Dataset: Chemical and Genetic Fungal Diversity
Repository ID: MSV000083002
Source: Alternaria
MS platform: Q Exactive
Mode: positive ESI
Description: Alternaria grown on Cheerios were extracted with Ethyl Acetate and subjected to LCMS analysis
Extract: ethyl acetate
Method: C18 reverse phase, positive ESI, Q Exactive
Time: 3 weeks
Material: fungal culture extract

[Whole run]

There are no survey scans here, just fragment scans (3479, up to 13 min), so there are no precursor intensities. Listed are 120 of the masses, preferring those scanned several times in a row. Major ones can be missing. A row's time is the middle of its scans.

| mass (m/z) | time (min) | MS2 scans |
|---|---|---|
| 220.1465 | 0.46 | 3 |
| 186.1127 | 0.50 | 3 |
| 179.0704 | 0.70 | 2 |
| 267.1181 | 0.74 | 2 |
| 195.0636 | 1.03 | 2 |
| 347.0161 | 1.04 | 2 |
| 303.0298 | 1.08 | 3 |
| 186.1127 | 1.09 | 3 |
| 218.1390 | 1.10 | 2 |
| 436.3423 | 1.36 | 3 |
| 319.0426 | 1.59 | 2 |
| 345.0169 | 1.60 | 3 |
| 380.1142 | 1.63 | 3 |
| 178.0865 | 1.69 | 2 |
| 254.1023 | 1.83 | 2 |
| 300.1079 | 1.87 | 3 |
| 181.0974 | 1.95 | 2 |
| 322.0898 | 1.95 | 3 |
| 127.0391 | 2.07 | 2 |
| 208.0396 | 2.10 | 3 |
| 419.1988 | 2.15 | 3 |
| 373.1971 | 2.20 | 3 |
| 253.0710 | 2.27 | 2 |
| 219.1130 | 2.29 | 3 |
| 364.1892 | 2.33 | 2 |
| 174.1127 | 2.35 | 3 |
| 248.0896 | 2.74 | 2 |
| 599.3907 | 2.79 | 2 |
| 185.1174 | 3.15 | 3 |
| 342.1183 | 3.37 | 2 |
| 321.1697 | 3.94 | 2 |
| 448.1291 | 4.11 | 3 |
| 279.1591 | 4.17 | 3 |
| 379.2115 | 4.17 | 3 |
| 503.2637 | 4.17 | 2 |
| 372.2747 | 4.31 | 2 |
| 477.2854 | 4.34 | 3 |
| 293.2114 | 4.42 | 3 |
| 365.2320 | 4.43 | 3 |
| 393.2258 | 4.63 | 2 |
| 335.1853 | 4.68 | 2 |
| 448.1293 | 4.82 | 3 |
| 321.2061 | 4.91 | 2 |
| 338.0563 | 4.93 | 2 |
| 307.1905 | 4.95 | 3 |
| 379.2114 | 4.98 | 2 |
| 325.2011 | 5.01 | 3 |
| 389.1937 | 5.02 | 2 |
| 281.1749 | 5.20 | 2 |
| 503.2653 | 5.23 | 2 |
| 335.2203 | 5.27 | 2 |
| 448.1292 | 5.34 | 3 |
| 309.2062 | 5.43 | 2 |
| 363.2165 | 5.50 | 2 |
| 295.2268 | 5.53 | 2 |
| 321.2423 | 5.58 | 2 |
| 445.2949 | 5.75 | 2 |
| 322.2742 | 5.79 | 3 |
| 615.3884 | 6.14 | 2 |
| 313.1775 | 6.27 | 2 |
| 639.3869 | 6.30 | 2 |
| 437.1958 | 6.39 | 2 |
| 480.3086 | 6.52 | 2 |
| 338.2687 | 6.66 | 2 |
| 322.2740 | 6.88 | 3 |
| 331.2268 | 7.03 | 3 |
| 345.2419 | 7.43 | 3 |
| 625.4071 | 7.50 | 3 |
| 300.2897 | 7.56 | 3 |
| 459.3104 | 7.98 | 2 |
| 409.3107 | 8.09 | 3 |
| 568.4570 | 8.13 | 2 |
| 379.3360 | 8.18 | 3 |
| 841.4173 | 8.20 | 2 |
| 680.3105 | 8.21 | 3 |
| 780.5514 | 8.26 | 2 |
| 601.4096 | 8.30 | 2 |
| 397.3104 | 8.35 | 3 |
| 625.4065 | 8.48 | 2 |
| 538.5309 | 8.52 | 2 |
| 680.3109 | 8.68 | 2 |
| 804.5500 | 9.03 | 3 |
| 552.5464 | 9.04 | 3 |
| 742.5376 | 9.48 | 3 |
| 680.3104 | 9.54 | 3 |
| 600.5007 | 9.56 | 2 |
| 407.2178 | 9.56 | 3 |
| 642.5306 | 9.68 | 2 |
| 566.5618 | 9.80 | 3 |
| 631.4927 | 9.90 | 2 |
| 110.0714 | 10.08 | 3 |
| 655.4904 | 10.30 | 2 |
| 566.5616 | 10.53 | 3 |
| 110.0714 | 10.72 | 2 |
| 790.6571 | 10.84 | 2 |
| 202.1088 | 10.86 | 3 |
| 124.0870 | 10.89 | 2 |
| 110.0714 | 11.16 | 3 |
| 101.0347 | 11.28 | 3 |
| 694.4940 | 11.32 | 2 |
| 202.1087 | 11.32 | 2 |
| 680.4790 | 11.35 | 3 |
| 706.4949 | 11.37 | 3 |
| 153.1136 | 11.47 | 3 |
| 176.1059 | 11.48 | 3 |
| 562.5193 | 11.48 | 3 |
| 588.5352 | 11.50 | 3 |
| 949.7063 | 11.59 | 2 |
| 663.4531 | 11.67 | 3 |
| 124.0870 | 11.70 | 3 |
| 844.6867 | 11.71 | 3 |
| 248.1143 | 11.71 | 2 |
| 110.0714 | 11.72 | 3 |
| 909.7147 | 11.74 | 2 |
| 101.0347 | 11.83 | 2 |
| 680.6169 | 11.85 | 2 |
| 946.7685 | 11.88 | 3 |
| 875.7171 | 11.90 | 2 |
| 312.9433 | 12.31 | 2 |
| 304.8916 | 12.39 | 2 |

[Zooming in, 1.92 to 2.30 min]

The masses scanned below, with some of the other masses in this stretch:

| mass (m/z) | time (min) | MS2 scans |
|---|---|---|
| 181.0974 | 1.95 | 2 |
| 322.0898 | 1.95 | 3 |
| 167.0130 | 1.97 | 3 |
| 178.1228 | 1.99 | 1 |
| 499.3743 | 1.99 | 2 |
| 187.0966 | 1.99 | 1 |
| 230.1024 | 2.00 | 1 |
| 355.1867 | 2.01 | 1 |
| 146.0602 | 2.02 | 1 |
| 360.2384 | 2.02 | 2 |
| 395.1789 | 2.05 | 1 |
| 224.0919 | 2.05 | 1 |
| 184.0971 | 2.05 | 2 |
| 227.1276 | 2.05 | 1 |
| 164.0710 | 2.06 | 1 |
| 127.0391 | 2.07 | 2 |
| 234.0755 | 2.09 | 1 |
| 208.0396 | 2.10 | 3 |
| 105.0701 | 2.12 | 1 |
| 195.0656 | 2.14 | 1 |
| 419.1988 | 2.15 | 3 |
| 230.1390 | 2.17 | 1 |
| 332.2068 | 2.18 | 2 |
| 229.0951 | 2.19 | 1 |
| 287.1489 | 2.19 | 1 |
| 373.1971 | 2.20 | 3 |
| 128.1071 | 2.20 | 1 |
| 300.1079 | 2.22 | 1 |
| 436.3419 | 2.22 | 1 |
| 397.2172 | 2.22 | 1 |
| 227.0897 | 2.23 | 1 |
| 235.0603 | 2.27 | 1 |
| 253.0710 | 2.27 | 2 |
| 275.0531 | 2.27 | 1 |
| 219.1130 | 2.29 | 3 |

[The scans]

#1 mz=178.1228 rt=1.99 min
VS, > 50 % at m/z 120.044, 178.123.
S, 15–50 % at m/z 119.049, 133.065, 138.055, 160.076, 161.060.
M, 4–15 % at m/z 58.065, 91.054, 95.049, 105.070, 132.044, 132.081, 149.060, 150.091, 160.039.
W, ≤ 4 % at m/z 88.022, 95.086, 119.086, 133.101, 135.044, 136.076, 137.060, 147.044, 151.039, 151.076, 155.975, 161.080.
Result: Composition C11H16NO+; not identified further.
Candidates for C11H16NO [M]+, with the chance of each:
(2-formylphenyl)methyl-trimethylazanium, C[N+](C)(C)Cc1ccccc1C=O (0.25)
trimethyl(phenacyl)azanium, C[N+](C)(C)CC(=O)c1ccccc1 (0.04)
(3-formylphenyl)methyl-trimethylazanium, C[N+](C)(C)Cc1cccc(C=O)c1 (0.03)
not listed (0.68)
Fragment ions:
58.065 C3H8N+
91.054 C7H7+ (C4H9NO lost)
95.049 C6H7O+ (C5H9N lost)
105.070 C8H9+ (C3H7NO lost)
119.049 C8H7O+ (C3H9N lost)
120.044 C7H6NO+ (C4H10 lost)
132.081 C9H10N+ (C2H6O lost)
133.065 C9H9O+ (C2H7N lost)
150.091 C9H12NO+ (C2H4 lost)
178.123 C11H16NO+ (precursor)

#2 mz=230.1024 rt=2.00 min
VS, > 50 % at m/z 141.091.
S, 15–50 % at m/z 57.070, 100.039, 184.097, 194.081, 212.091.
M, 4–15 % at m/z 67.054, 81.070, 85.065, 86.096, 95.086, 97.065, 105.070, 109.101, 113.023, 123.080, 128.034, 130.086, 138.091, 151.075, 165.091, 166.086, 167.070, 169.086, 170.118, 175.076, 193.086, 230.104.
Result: C10H16NO5+; most likely C10H15NO5 as [M+H]+. No structure assigned.
Fragment ions:
57.070 C4H9+
67.054 C5H7+
81.070 C6H9+
85.065 C5H9O+
86.096 C5H12N+
95.086 C7H11+
97.065 C6H9O+
100.039 C4H6NO2+
105.070 C8H9+
109.101 C8H13+
113.023 C5H5O3+
123.080 C8H11O+
128.034 C5H6NO3+
130.086 C6H12NO2+
138.091 C8H12NO+ (C2H4O4 lost)
141.091 C8H13O2+ (C2H3NO3 lost)
151.075 C9H11O2+ (CH5NO3 lost)
166.086 C9H12NO2+ (CH2O2 + H2O lost)
167.070 C9H11O3+ (CH5NO2 lost)
169.086 C9H13O3+ (CH3NO2 lost)
184.097 C9H14NO3+ (CH2O2 lost)
194.081 C10H12NO3+ (2 H2O lost)
212.091 C10H14NO4+ (H2O lost)
230.104 C10H16NO5+ (precursor)

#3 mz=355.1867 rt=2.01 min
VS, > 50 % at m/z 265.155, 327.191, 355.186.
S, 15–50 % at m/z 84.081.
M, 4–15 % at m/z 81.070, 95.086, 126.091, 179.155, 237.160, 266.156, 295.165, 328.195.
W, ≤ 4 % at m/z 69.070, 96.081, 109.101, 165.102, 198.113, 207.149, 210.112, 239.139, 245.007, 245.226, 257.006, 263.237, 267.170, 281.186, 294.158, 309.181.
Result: Composition C17H27N2O6+; not identified further.
Fragment ions:
81.070 C6H9+
84.081 C5H10N+
95.086 C7H11+
126.091 C7H12NO+
179.155 C11H19N2+
237.160 C13H21N2O2+
265.155 C14H21N2O3+ (C3H6O3 lost)
295.165 C15H23N2O4+ (C2H4O2 lost)
327.191 C16H27N2O5+ (CO lost)
355.186 C17H27N2O6+ (precursor)

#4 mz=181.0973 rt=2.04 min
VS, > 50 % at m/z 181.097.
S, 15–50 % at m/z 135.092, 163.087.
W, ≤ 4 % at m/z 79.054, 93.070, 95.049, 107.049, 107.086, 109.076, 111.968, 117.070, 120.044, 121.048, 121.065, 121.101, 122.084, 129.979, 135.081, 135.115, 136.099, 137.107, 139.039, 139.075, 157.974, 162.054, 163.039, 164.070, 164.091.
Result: Composition C9H13N2O2+; not identified further.
Fragment ions:
79.054 C6H7+
93.070 C7H9+ (C2H4N2O2 lost)
95.049 C6H7O+ (C3H6N2O lost)
107.086 C8H11+ (CH2N2O2 lost)
109.076 C6H9N2+ (C3H4O2 lost)
120.044 C7H6NO+ (C2H7NO lost)
121.065 C8H9O+ (CH4N2O lost)
135.092 C8H11N2+ (CH2O2 lost)
163.087 C9H11N2O+ (H2O lost)
181.097 C9H13N2O2+ (precursor)

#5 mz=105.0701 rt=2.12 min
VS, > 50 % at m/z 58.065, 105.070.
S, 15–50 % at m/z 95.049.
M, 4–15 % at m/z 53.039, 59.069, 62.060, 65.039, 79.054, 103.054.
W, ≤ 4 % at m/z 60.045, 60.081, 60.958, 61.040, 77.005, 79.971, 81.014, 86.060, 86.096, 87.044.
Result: Composition C8H9+; not identified further.

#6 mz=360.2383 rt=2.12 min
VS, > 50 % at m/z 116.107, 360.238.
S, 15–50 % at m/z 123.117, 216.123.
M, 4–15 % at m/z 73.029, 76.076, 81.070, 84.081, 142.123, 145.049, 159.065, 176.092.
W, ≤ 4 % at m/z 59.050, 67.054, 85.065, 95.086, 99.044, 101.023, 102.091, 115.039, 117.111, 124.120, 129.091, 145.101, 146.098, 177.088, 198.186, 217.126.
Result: C18H34NO6+; most likely C18H33NO6 as [M+H]+. No structure assigned.
Fragment ions:
73.029 C3H5O2+
76.076 C3H10NO+
81.070 C6H9+
84.081 C5H10N+
116.107 C6H14NO+
123.117 C9H15+
142.123 C8H16NO+
145.049 C6H9O4+
159.065 C7H11O4+
176.092 C7H14NO4+
216.123 C10H18NO4+
360.238 C18H34NO6+ (precursor)

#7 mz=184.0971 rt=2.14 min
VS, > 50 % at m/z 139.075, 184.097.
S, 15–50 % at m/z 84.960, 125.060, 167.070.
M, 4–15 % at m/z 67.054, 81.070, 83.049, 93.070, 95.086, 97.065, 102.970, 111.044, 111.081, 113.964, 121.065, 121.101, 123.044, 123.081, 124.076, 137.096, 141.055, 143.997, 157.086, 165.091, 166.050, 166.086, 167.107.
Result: Composition C9H14NO3+; not identified further.
Fragment ions:
67.054 C5H7+
81.070 C6H9+
83.049 C5H7O+
93.070 C7H9+ (C2H5NO3 lost)
95.086 C7H11+ (C2H3NO3 lost)
97.065 C6H9O+ (C3H5NO2 lost)
111.044 C6H7O2+ (C3H7NO lost)
111.081 C7H11O+ (C2H3NO2 lost)
121.065 C8H9O+ (CH5NO2 lost)
123.044 C7H7O2+ (C2H7NO lost)
123.081 C8H11O+ (CH3NO2 lost)
124.076 C7H10NO+ (C2H4O2 lost)
125.060 C7H9O2+ (C2H5NO lost)
139.075 C8H11O2+ (CH3NO lost)
141.055 C7H9O3+ (C2H5N lost)
157.086 C8H13O3+ (HCN lost)
166.086 C9H12NO2+ (H2O lost)
167.070 C9H11O3+ (NH3 lost)
184.097 C9H14NO3+ (precursor)

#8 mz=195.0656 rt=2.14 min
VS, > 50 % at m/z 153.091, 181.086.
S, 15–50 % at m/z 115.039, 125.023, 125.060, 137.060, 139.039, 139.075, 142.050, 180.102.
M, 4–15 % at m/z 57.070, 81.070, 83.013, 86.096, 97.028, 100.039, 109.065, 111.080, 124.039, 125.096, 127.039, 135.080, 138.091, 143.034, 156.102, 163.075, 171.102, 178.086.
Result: C10H11O4+; most likely C10H10O4 as [M+H]+. No structure assigned. Much of the strong signal is not assigned to this ion.

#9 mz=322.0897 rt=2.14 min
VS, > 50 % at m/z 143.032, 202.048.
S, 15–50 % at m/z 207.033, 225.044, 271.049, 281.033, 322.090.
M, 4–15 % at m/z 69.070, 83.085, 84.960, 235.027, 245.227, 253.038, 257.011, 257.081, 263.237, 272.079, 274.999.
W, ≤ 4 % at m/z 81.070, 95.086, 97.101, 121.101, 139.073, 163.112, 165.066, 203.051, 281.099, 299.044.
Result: C13H17NNaO7+; most likely C13H17NO7 as [M+Na]+. No structure assigned.
Candidates for C13H17NO7 [M+Na]+, with the chance of each:
O=CC(Nc1ccc(C(=O)O)cc1)C(O)C(O)C(O)CO (in silico) (0.07)
N-(4-carboxyphenyl)hexopyranosylamine, O=C(O)c1ccc(NC2OC(CO)C(O)C(O)C2O)cc1 (0.03)
not listed (0.90)
Fragment ions:
69.070 C5H9+
83.085 C6H11+
143.032 C4H8NaO4+
202.048 C9H9NNaO3+
322.090 C13H17NNaO7+ (precursor)

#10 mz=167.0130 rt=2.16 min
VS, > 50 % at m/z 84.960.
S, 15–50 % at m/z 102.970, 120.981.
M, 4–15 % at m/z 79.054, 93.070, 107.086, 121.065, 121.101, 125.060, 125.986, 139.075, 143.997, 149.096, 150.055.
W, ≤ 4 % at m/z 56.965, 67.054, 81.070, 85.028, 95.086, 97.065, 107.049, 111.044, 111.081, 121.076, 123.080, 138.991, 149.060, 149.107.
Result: Likely inorganic or metal-containing ion.

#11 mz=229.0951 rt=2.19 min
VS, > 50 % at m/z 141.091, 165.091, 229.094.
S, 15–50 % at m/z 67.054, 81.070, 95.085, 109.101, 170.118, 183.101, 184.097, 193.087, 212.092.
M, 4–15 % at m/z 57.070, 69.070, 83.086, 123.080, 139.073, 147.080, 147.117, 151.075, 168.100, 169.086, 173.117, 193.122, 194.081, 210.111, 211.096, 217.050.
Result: By mass alone: 123.080 C8H11O+, 109.101 C8H13+, 95.085 C7H11+, 83.086 C6H11+, 81.070 C6H9+, 69.070 C5H9+, 67.054 C5H7+, 57.070 C4H9+.

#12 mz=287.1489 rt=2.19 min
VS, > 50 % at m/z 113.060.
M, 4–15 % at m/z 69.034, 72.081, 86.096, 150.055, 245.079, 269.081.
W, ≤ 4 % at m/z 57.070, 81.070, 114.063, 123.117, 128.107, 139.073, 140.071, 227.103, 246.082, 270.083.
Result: Tentatively C=C(C)C(=O)OCCOCCOCCOC(=O)C(=C)C (C14H22O6, [M+H]+).
Candidates for C14H22O6 [M+H]+, with the chance of each:
C=C(C)C(=O)OCCOCCOCCOC(=O)C(=C)C (0.63)
not listed (0.37)
Fragment ions:
69.034 C4H5O+
113.060 C6H9O2+

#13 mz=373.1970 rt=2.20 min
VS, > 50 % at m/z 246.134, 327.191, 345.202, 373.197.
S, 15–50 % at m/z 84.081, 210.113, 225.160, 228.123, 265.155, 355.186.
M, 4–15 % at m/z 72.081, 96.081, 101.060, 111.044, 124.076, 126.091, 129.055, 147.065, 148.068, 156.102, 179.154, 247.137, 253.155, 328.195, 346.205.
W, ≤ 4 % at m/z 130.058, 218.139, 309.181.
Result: Composition C17H29N2O7+; not identified further.
Fragment ions:
72.081 C4H10N+
84.081 C5H10N+
96.081 C6H10N+
101.060 C5H9O2+
111.044 C6H7O2+
124.076 C7H10NO+
126.091 C7H12NO+
129.055 C6H9O3+
147.065 C6H11O4+
156.102 C8H14NO2+
179.154 C11H19N2+
210.113 C11H16NO3+
218.139 C10H20NO4+
225.160 C12H21N2O2+
228.123 C11H18NO4+
246.134 C11H20NO5+
253.155 C13H21N2O3+
265.155 C14H21N2O3+
309.181 C16H25N2O4+ (CH2O2 + H2O lost)
327.191 C16H27N2O5+ (CH2O2 lost)
345.202 C16H29N2O6+ (CO lost)
355.186 C17H27N2O6+ (H2O lost)
373.197 C17H29N2O7+ (precursor)

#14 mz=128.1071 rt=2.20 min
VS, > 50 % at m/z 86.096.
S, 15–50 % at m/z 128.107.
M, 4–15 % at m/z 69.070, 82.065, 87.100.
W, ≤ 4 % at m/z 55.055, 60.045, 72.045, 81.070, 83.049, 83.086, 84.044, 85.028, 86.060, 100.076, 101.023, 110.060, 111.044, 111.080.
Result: Composition C7H14NO+; not identified further.
Candidates, with the chance of each:
3-Amino-5-methylhexanoic acid, CC(C)CC(N)CC(=O)O as [M+H-H2O]+ (0.24)
4-butylazetidin-2-one, CCCCC1CC(=O)N1 as [M+H]+ (0.05)
3-Amino-4-methylhexanoic acid, CCC(C)C(N)CC(=O)O as [M+H-H2O]+ (0.04)
4-(2-methylpropyl)azetidin-2-one, CC(C)CC1CC(=O)N1 as [M+H]+ (0.03)
not listed (0.64)
Fragment ions:
69.070 C5H9+ (C2H5NO lost)
82.065 C5H8N+ (C2H6O lost)
86.096 C5H12N+ (C2H2O lost)
128.107 C7H14NO+ (precursor)

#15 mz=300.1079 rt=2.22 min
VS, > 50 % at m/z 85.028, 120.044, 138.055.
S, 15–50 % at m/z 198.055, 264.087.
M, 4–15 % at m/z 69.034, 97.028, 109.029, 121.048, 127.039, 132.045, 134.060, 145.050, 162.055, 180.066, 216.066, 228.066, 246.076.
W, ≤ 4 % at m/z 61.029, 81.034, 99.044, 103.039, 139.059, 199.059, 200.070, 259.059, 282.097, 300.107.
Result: C13H18NO7+; most likely C13H17NO7 as [M+H]+. No structure assigned.
Candidates for C13H17NO7 [M+H]+, with the chance of each:
O=C(O)c1ccccc1NC1OC(CO)C(O)C(O)C1O (0.36)
anthraniloyl-O-glucose, Nc1ccccc1C(=O)OC1OC(CO)C(O)C(O)C1O (0.05)
not listed (0.59)
Fragment ions:
69.034 C4H5O+
85.028 C4H5O2+
97.028 C5H5O2+
109.029 C6H5O2+
120.044 C7H6NO+
127.039 C6H7O3+
132.045 C8H6NO+
134.060 C8H8NO+
138.055 C7H8NO2+
145.050 C6H9O4+
162.055 C9H8NO2+
180.066 C9H10NO3+
198.055 C12H8NO2+
216.066 C12H10NO3+
228.066 C13H10NO3+
246.076 C13H12NO4+ (3 H2O lost)
264.087 C13H14NO5+ (2 H2O lost)
300.107 C13H18NO7+ (precursor)

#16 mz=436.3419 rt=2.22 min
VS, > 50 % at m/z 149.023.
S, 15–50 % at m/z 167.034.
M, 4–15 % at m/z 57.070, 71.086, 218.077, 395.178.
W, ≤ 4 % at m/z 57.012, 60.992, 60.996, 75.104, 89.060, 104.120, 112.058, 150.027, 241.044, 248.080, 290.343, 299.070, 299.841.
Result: C26H46NO4+; most likely C26H42O4 as [M+NH4]+. No structure assigned. Likely class: Benzene and substituted derivatives.
Candidates for C26H42O4 [M+NH4]+, with the chance of each:
Dinonyl phthalate, CCCCCCCCCOC(=O)c1ccccc1C(=O)OCCCCCCCCC (0.11)
Octyl decyl phthalate, CCCCCCCCCCOC(=O)c1ccccc1C(=O)OCCCCCCCC (0.05)
1-O-heptyl 2-O-undecyl benzene-1,2-dicarboxylate, CCCCCCCCCCCOC(=O)c1ccccc1C(=O)OCCCCCCC (0.04)
bis(2-ethylheptyl) benzene-1,2-dicarboxylate, CCCCCC(CC)COC(=O)c1ccccc1C(=O)OCC(CC)CCCCC (0.03)
not listed (0.77)
Fragment ions:
57.070 C4H9+
71.086 C5H11+
149.023 C8H5O3+
167.034 C8H7O4+

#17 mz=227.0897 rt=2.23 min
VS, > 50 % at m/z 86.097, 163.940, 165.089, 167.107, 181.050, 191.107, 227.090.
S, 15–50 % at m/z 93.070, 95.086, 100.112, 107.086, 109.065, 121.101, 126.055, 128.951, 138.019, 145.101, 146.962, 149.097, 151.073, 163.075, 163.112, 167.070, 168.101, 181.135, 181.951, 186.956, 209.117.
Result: By mass alone: 167.107 C10H15O2+, 109.065 C7H9O+, 107.086 C8H11+, 95.086 C7H11+.

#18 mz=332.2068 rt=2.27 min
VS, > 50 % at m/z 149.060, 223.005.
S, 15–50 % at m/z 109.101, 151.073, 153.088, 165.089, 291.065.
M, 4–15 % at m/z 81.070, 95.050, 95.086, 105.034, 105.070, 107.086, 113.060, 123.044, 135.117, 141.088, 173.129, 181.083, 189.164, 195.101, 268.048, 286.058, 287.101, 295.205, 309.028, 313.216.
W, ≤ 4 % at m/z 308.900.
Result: Best ion formula, uncertain: C16H30NO6+. A better scan would help confirm this. Much of the strong signal is not assigned to this ion.

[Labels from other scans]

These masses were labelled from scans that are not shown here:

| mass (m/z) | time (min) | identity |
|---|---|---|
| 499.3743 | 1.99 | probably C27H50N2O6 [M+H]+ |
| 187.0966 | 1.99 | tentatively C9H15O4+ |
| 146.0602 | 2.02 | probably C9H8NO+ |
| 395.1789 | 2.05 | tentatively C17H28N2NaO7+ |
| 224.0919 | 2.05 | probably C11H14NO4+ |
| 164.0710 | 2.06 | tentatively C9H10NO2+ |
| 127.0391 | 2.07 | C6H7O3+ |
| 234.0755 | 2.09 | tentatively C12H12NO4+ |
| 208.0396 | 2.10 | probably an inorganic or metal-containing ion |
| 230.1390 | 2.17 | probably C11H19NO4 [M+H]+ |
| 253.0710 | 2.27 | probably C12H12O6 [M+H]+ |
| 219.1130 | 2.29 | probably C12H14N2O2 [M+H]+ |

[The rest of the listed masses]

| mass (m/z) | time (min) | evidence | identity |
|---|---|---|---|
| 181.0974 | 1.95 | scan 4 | C9H13N2O2+ |
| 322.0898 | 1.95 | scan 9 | probably C13H17NO7 [M+Na]+ |
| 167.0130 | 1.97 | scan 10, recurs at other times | probably an inorganic or metal-containing ion (perhaps background, or a peak's tail) |
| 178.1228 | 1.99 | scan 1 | C11H16NO+ |
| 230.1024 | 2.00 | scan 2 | probably C10H15NO5 [M+H]+ |
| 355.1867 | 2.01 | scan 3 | C17H27N2O6+ |
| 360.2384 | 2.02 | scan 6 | probably C18H33NO6 [M+H]+ |
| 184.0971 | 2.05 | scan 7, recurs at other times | C9H14NO3+ (perhaps background, or a peak's tail) |
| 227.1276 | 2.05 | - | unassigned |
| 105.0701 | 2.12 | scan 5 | probably C8H9+ |
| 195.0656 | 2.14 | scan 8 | probably C10H10O4 [M+H]+ (the spectrum may be mixed) |
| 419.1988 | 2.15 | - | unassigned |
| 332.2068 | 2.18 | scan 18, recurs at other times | tentatively C16H30NO6+ (the spectrum may be mixed) (perhaps background, or a peak's tail) |
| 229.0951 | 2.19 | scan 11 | unassigned |
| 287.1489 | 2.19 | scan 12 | tentatively C=C(C)C(=O)OCCOCCOCCOC(=O)C(=C)C, C14H22O6 [M+H]+, usually a lab contaminant |
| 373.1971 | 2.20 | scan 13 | C17H29N2O7+ |
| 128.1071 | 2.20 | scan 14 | C7H14NO+ |
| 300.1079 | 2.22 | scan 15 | probably C13H17NO7 [M+H]+ |
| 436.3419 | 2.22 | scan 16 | probably C26H42O4 [M+NH4]+ |
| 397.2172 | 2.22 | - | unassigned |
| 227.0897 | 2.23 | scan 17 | unassigned |
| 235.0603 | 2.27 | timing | probably [M+H-H2O]+ of the molecule that gives 253.0710 (C12H12O6) |
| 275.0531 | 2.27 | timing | probably [M+Na]+ of the molecule that gives 253.0710 (C12H12O6) |

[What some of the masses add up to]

- At 2.27 min, 3 masses probably come from one molecule, C12H12O6: 253.0710 [M+H]+, 275.0531 [M+Na]+ and 235.0603 [M+H-H2O]+.